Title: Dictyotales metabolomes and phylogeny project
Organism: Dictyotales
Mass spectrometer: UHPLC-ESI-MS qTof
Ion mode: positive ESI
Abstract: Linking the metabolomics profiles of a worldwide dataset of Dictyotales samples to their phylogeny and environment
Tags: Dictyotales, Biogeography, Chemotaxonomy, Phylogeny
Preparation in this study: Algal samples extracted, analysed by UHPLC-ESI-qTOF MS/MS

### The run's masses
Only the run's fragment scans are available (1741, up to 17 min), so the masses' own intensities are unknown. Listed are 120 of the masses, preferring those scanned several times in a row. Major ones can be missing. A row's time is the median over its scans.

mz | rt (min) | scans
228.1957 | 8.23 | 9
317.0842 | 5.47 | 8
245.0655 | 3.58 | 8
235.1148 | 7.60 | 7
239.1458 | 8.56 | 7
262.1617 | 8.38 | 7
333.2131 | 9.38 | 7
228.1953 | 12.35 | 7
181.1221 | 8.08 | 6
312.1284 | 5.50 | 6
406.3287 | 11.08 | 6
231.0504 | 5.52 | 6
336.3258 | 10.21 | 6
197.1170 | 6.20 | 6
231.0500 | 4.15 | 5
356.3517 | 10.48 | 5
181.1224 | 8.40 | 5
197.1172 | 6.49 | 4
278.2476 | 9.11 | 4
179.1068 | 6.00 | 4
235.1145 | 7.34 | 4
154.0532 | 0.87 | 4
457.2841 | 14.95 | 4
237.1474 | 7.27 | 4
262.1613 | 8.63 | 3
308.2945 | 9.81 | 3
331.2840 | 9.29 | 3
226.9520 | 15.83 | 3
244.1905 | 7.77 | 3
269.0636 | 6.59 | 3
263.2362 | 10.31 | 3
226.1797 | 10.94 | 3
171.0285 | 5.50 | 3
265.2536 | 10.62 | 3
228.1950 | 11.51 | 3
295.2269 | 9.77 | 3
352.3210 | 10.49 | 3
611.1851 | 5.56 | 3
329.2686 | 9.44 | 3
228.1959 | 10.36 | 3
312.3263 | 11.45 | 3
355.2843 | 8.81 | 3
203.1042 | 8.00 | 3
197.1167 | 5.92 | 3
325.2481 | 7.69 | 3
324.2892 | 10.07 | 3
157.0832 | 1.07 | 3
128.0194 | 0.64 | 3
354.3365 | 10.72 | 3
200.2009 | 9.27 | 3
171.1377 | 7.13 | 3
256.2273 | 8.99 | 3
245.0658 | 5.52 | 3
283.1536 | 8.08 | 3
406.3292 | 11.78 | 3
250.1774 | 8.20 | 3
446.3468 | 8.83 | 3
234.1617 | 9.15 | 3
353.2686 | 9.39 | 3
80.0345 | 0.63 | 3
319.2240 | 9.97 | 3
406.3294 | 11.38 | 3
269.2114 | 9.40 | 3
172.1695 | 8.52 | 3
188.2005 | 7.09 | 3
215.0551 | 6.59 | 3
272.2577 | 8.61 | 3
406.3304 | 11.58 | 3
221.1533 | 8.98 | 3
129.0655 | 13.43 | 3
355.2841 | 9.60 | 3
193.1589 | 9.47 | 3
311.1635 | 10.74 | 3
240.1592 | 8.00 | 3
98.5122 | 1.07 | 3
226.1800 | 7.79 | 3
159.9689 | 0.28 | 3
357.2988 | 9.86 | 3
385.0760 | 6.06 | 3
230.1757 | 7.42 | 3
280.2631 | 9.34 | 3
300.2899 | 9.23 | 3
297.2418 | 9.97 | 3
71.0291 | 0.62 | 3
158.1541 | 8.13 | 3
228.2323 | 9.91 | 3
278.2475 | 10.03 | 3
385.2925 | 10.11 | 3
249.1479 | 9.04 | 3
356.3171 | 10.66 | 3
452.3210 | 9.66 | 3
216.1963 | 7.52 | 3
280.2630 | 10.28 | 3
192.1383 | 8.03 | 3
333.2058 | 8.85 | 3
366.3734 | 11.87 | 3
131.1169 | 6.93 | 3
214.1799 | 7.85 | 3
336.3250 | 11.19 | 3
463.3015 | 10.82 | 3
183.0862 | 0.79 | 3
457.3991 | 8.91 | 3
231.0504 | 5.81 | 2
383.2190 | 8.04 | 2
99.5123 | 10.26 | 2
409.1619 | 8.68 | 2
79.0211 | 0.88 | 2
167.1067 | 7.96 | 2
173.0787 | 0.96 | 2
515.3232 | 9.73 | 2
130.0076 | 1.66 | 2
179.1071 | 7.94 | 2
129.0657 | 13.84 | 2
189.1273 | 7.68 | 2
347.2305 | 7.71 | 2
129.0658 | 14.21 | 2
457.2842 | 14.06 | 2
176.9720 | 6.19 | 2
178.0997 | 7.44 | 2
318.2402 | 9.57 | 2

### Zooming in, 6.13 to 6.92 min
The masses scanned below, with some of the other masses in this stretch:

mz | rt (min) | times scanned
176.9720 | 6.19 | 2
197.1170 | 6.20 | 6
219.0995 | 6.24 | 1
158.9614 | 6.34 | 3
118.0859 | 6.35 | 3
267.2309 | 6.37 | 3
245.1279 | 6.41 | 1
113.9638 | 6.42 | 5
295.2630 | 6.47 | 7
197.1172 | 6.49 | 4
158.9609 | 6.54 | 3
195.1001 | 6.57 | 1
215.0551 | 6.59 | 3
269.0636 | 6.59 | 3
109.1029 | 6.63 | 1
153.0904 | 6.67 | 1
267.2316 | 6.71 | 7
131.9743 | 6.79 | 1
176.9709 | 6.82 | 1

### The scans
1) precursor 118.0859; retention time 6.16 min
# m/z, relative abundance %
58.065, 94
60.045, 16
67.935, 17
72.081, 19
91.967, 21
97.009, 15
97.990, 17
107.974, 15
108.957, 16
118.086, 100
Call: The ion is C5H12NO2+.

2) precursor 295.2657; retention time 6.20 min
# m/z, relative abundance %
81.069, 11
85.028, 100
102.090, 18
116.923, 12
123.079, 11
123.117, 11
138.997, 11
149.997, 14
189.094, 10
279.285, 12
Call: Fragments with one fitting formula: 85.028 C4H5O2+.

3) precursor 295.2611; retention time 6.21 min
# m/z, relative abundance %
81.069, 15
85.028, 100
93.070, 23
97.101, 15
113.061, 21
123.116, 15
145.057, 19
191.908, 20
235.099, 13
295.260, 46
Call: Tentative composition C19H35O2+. A better scan would help confirm this.
Peak assignments:
- 295.260 = C19H35O2+ (precursor)
- 123.116 = C9H15+
- 97.101 = C7H13+
- 93.070 = C7H9+
- 85.028 = C4H5O2+
- 81.069 = C6H9+
Possible structures for C19H34O2 [M+H]+ (probability):
- 0.07 Sterculic acid, CCCCCCCCC1=C(CCCCCCCC(=O)O)C1
- 0.06 butan-2-yl (2E,4E)-3,7,11-trimethyldodeca-2,4-dienoate, CCC(C)OC(=O)C=C(C)C=CCC(C)CCCC(C)C
- 0.05 propan-2-yl 3,7,10,11-tetramethyldodeca-2,4-dienoate, CC(C=CCC(C)CCC(C)C(C)C)=CC(=O)OC(C)C
- 0.03 propan-2-yl 3,7,11-trimethyltrideca-2,4-dienoate, CCC(C)CCCC(C)CC=CC(C)=CC(=O)OC(C)C
- 0.79 other

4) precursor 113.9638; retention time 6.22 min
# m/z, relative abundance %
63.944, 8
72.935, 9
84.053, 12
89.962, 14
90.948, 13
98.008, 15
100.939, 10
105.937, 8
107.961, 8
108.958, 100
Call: Reads as inorganic or metal-containing ion.

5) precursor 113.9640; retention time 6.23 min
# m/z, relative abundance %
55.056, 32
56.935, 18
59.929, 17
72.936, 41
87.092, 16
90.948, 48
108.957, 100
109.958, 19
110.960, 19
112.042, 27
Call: Reads as inorganic or metal-containing ion.

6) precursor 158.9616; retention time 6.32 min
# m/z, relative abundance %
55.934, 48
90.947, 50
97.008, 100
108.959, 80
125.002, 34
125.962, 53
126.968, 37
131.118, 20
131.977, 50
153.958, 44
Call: Reads as salt cluster ion.

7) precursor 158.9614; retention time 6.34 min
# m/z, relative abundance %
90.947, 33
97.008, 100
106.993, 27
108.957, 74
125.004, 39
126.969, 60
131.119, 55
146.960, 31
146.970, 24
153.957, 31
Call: Reads as salt cluster ion. A better scan would help confirm this.

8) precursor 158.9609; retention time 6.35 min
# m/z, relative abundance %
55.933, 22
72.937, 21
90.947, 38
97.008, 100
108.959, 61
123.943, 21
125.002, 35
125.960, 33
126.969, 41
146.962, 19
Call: Reads as inorganic or metal-containing ion.

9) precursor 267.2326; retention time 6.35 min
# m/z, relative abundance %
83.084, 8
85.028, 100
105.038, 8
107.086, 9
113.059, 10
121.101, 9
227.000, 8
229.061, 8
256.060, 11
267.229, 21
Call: Tentative composition C17H31O2+. A better scan would help confirm this.
Peak assignments:
- 267.229 = C17H31O2+ (precursor)
- 121.101 = C9H13+
- 107.086 = C8H11+
- 85.028 = C4H5O2+
Possible structures for C17H30O2 [M+H]+ (probability):
- 0.38 Hydroprene, CCOC(=O)C=C(C)C=CCC(C)CCCC(C)C
- 0.04 2-dodecyl-2,3-dihydropyran-6-one, CCCCCCCCCCCCC1CC=CC(=O)O1
- 0.58 other

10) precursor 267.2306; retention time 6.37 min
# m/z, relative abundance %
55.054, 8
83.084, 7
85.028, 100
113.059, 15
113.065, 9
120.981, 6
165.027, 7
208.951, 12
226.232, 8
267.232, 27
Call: Tentative composition C17H31O2+.
Peak assignments:
- 113.059 = C6H9O2+
- 85.028 = C4H5O2+
- 55.054 = C4H7+

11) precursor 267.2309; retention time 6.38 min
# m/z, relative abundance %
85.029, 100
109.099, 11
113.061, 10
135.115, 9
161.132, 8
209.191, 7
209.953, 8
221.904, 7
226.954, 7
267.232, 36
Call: Ion C17H31O2+, likely [M+H]+ of C17H30O2; structure open.
Peak assignments:
- 267.232 = C17H31O2+ (precursor)
- 209.191 = C14H25O+ loss of C3H6O
- 85.029 = C4H5O2+
Possible structures for C17H30O2 [M+H]+ (probability):
- 0.49 Hydroprene, CCOC(=O)C=C(C)C=CCC(C)CCCC(C)C
- 0.04 ethyl 3,7,10,10-tetramethylundeca-2,4-dienoate, CCOC(=O)C=C(C)C=CCC(C)CCC(C)(C)C
- 0.47 other

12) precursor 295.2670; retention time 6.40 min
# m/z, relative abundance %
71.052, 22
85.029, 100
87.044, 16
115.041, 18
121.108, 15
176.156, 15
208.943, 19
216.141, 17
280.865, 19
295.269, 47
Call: Fragments with one fitting formula: 87.044 C4H7O2+.

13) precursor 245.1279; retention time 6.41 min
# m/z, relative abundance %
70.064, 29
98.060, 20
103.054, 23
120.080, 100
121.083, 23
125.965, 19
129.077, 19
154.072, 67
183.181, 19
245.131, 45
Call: [M+H]+ of C14H16N2O2; a weak lead is cyclo(L-Phe-D-Pro), O=C1NC(Cc2ccccc2)C(=O)N2CCCC12 or something close to it.

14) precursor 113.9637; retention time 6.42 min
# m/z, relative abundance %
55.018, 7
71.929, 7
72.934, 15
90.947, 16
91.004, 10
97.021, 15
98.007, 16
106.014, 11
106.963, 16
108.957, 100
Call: Reads as inorganic or metal-containing ion.

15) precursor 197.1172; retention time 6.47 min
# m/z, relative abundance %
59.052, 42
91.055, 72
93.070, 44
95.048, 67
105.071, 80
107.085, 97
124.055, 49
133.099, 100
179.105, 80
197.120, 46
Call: The ion is C11H17O3+. Some main peaks are unassigned, so the spectrum may be mixed.

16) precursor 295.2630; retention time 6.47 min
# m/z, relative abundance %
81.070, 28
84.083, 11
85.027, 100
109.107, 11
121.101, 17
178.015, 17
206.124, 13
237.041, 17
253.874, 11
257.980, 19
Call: Tentative composition C19H35O2+.
Peak assignments:
- 121.101 = C9H13+
- 85.027 = C4H5O2+
- 81.070 = C6H9+

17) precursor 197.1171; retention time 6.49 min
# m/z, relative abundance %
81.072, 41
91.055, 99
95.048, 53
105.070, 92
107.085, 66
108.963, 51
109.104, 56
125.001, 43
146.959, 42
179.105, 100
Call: The ion is C11H17O3+. Some main peaks are unassigned, so the spectrum may be mixed.

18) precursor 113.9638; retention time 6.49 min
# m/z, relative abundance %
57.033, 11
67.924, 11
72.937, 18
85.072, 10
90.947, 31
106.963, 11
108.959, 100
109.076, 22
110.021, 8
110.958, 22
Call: Reads as inorganic or metal-containing ion.

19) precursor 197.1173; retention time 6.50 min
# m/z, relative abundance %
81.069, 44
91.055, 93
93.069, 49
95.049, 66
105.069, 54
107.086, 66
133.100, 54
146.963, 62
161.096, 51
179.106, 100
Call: Mass differences fit H2O to 179.106, 2 H2O to 161.096. Fragments with one fitting formula: 107.086 C8H11+, 93.069 C7H9+, 91.055 C7H7+, 81.069 C6H9+. Commonly read as 91.055 (benzyl or tropylium), though other structures fit.

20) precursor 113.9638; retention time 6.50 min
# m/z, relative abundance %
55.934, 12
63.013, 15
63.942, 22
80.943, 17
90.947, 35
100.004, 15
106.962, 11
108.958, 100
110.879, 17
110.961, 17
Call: Reads as inorganic or metal-containing ion.

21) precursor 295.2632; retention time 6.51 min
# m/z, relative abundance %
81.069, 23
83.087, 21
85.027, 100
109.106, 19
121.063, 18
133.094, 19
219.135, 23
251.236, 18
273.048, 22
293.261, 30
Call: Tentative composition C19H35O2+. Some main peaks are unassigned, so the spectrum may be mixed.

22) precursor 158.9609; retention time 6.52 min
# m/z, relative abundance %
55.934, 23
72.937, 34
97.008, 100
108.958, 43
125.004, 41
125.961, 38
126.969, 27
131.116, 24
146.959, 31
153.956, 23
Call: Reads as inorganic or metal-containing ion.

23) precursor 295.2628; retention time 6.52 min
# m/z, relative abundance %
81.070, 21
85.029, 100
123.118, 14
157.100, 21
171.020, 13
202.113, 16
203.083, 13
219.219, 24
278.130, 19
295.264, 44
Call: Tentative composition C19H35O2+.

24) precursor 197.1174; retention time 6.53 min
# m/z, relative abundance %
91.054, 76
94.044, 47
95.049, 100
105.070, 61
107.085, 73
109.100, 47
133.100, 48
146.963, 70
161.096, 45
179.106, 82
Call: Formula candidates: C11H17O3+, score 0.90. Top candidate: [M+H]+ of C11H16O3. If C11H17O3+: fragments: 179.106 C11H15O2+, 161.096 C11H13O+, 133.100 C10H13+, 109.100 C8H13+, 107.085 C8H11+, 105.070 C8H9+, 95.049 C6H7O+, 91.054 C7H7+. Mass differences fit 2 H2O to 161.096.

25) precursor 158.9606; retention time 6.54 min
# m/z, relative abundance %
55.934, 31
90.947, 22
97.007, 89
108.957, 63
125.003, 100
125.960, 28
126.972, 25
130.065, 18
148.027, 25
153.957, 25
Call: Reads as inorganic or metal-containing ion.

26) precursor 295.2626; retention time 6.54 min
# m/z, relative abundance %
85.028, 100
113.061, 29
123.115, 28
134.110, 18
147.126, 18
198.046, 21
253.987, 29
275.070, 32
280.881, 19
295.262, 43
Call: Tentative composition C19H35O2+. Some main peaks are unassigned, so the spectrum may be mixed.

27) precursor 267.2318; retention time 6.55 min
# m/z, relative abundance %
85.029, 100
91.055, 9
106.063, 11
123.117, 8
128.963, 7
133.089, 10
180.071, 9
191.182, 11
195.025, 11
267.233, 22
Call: Tentative composition C17H31O2+.
Peak assignments:
- 267.233 = C17H31O2+ (precursor)
- 123.117 = C9H15+
- 91.055 = C7H7+
- 85.029 = C4H5O2+
Possible structures for C17H30O2 [M+H]+ (probability):
- 0.46 Hydroprene, CCOC(=O)C=C(C)C=CCC(C)CCCC(C)C
- 0.05 12-hydroxy-4,8,12-trimethyltetradeca-3,5-dien-2-one, CCC(C)(O)CCCC(C)CC=CC(C)=CC(C)=O
- 0.49 other

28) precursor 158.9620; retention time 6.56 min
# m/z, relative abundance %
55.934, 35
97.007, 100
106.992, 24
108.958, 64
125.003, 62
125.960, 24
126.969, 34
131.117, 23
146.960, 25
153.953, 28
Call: Reads as salt cluster ion.

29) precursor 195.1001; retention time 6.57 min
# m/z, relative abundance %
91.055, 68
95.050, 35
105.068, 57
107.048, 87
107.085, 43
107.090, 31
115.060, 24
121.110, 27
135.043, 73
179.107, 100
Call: The ion is C11H15O3+. A better scan would help confirm this. Some main peaks are unassigned, so the spectrum may be mixed.

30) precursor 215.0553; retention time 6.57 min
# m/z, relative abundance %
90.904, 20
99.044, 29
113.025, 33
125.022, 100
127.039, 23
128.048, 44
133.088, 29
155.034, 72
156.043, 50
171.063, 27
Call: The ion is C9H11O6+. A better scan would help confirm this. Some main peaks are unassigned, so the spectrum may be mixed.

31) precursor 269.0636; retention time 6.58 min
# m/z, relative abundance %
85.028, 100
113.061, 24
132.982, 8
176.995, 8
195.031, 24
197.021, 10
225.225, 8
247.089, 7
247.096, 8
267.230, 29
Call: Fragments with one fitting formula: 85.028 C4H5O2+.

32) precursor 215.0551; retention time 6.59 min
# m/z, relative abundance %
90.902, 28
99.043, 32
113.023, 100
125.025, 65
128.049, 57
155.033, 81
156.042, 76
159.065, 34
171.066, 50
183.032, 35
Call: Tentative composition C9H11O6+. A better scan would help confirm this.

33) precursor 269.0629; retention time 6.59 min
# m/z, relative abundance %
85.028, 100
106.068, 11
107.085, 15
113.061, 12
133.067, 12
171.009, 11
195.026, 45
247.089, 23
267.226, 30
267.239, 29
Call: Tentative composition C10H14NaO7+.
Peak assignments:
- 195.026 = C7H8NaO5+ loss of C3H6O2
- 107.085 = C8H11+
- 85.028 = C4H5O2+

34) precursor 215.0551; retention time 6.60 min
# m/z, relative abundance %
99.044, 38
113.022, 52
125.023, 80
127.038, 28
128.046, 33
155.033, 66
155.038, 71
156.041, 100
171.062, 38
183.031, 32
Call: Tentative composition C9H11O6+. A better scan would help confirm this.

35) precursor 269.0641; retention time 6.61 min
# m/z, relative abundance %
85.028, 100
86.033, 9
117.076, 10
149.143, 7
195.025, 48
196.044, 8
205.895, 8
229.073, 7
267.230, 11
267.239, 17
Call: Fragments with one fitting formula: 85.028 C4H5O2+.

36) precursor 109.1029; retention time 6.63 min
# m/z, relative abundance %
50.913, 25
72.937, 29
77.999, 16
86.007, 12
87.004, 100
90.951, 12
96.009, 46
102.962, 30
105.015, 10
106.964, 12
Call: Unassigned.

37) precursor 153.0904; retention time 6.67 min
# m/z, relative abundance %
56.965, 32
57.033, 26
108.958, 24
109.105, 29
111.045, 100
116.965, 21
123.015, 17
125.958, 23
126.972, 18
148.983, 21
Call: The ion is C9H13O2+. Some main peaks are unassigned, so the spectrum may be mixed.

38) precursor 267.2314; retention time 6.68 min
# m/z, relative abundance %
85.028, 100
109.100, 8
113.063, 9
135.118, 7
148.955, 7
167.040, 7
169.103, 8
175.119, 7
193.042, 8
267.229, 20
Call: The ion is C17H31O2+.
Peak assignments:
- 267.229 = C17H31O2+ (precursor)
- 85.028 = C4H5O2+
Possible structures for C17H30O2 [M+H]+ (probability):
- 0.46 Hydroprene, CCOC(=O)C=C(C)C=CCC(C)CCCC(C)C
- 0.06 ethyl 3,7,9,10-tetramethylundeca-2,4-dienoate, CCOC(=O)C=C(C)C=CCC(C)CC(C)C(C)C
- 0.03 ethyl 3,4,6,9-tetramethylundeca-2,4-dienoate, CCOC(=O)C=C(C)C(C)=CC(C)CCC(C)CC
- 0.45 other

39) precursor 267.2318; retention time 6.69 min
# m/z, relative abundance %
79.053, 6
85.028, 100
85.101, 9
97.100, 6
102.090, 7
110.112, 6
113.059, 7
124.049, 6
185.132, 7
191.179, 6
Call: The ion is C17H31O2+.
Peak assignments:
- 191.179 = C14H23+ loss of C3H8O2
- 113.059 = C6H9O2+
- 97.100 = C7H13+
- 85.101 = C6H13+
- 85.028 = C4H5O2+
Possible structures for C17H30O2 [M+H]+ (probability):
- 0.10 Hydroprene, CCOC(=O)C=C(C)C=CCC(C)CCCC(C)C
- 0.04 tridecyl but-3-ynoate, C#CCC(=O)OCCCCCCCCCCCCC
- 0.03 3-tridecyl-3H-furan-2-one, CCCCCCCCCCCCCC1C=COC1=O
- 0.83 other

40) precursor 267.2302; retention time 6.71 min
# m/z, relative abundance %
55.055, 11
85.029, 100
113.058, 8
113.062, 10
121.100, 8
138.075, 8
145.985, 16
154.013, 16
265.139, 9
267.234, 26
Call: The ion is C17H31O2+. A better scan would help confirm this.
Peak assignments:
- 267.234 = C17H31O2+ (precursor)
- 85.029 = C4H5O2+
- 55.055 = C4H7+
Possible structures for C17H30O2 [M+H]+ (probability):
- 0.08 Hydroprene, CCOC(=O)C=C(C)C=CCC(C)CCCC(C)C
- 0.03 tridecyl but-3-ynoate, C#CCC(=O)OCCCCCCCCCCCCC
- 0.03 3-tridecyl-3H-furan-2-one, CCCCCCCCCCCCCC1C=COC1=O
- 0.86 other

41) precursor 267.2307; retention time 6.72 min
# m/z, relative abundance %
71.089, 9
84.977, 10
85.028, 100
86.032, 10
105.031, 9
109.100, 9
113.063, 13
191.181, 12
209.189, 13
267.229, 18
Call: Tentative composition C17H31O2+.
Peak assignments:
- 267.229 = C17H31O2+ (precursor)
- 85.028 = C4H5O2+
Possible structures for C17H30O2 [M+H]+ (probability):
- 0.24 Hydroprene, CCOC(=O)C=C(C)C=CCC(C)CCCC(C)C
- 0.76 other

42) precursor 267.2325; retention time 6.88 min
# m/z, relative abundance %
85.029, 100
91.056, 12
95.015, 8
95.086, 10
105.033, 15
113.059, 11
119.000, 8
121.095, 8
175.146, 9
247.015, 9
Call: The ion is C17H31O2+. A better scan would help confirm this.
Peak assignments:
- 113.059 = C6H9O2+
- 95.086 = C7H11+
- 85.029 = C4H5O2+
Possible structures for C17H30O2 [M+H]+ (probability):
- 0.38 Hydroprene, CCOC(=O)C=C(C)C=CCC(C)CCCC(C)C
- 0.03 Capensifuranone, CCCC(C)CC(C)CC(C)C1OC(=O)C(C)=C1C
- 0.59 other

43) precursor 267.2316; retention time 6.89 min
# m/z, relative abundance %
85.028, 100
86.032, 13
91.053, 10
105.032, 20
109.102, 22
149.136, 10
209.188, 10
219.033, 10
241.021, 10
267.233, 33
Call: The ion is C17H31O2+.
Peak assignments:
- 267.233 = C17H31O2+ (precursor)
- 109.102 = C8H13+
- 85.028 = C4H5O2+
Possible structures for C17H30O2 [M+H]+ (probability):
- 0.46 Hydroprene, CCOC(=O)C=C(C)C=CCC(C)CCCC(C)C
- 0.04 Capensifuranone, CCCC(C)CC(C)CC(C)C1OC(=O)C(C)=C1C
- 0.50 other

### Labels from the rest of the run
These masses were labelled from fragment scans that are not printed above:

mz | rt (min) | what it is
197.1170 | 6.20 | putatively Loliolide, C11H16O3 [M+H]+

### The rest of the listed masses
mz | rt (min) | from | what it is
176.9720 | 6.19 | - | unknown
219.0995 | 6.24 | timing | probably [M+Na]+ of the molecule that gives 197.1170 (putatively Loliolide)
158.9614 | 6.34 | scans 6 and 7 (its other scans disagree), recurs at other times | probably a salt cluster ion (perhaps background, or a peak's tail)
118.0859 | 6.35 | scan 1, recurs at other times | probably C5H12NO2+ (perhaps background, or a peak's tail)
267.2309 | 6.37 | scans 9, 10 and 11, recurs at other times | probably C17H30O2 [M+H]+ (perhaps background, or a peak's tail)
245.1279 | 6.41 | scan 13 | tentatively cyclo(L-Phe-D-Pro) or an isomer, C14H16N2O2 [M+H]+
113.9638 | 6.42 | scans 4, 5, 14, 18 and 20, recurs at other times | probably an inorganic or metal-containing ion (perhaps background, or a peak's tail)
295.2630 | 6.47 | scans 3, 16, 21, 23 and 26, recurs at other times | tentatively C19H35O2+ (perhaps background, or a peak's tail)
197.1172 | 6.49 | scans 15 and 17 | probably C11H17O3+ (the spectrum may be mixed)
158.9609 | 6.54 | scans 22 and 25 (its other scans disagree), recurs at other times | probably an inorganic or metal-containing ion (perhaps background, or a peak's tail)
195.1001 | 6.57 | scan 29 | probably C11H15O3+ (the spectrum may be mixed)
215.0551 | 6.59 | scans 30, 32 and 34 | probably C9H11O6+ (the spectrum may be mixed)
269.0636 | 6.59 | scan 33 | tentatively C10H14NaO7+
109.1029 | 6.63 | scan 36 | unknown
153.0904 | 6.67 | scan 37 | probably C9H13O2+ (the spectrum may be mixed)
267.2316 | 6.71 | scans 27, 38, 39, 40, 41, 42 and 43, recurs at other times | tentatively C17H31O2+ (perhaps background, or a peak's tail)
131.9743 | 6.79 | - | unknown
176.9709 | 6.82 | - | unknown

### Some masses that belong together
- At 6.20 min, 2 masses probably come from one molecule, putatively Loliolide (C11H16O3): 197.1170 [M+H]+ and 219.0995 [M+Na]+.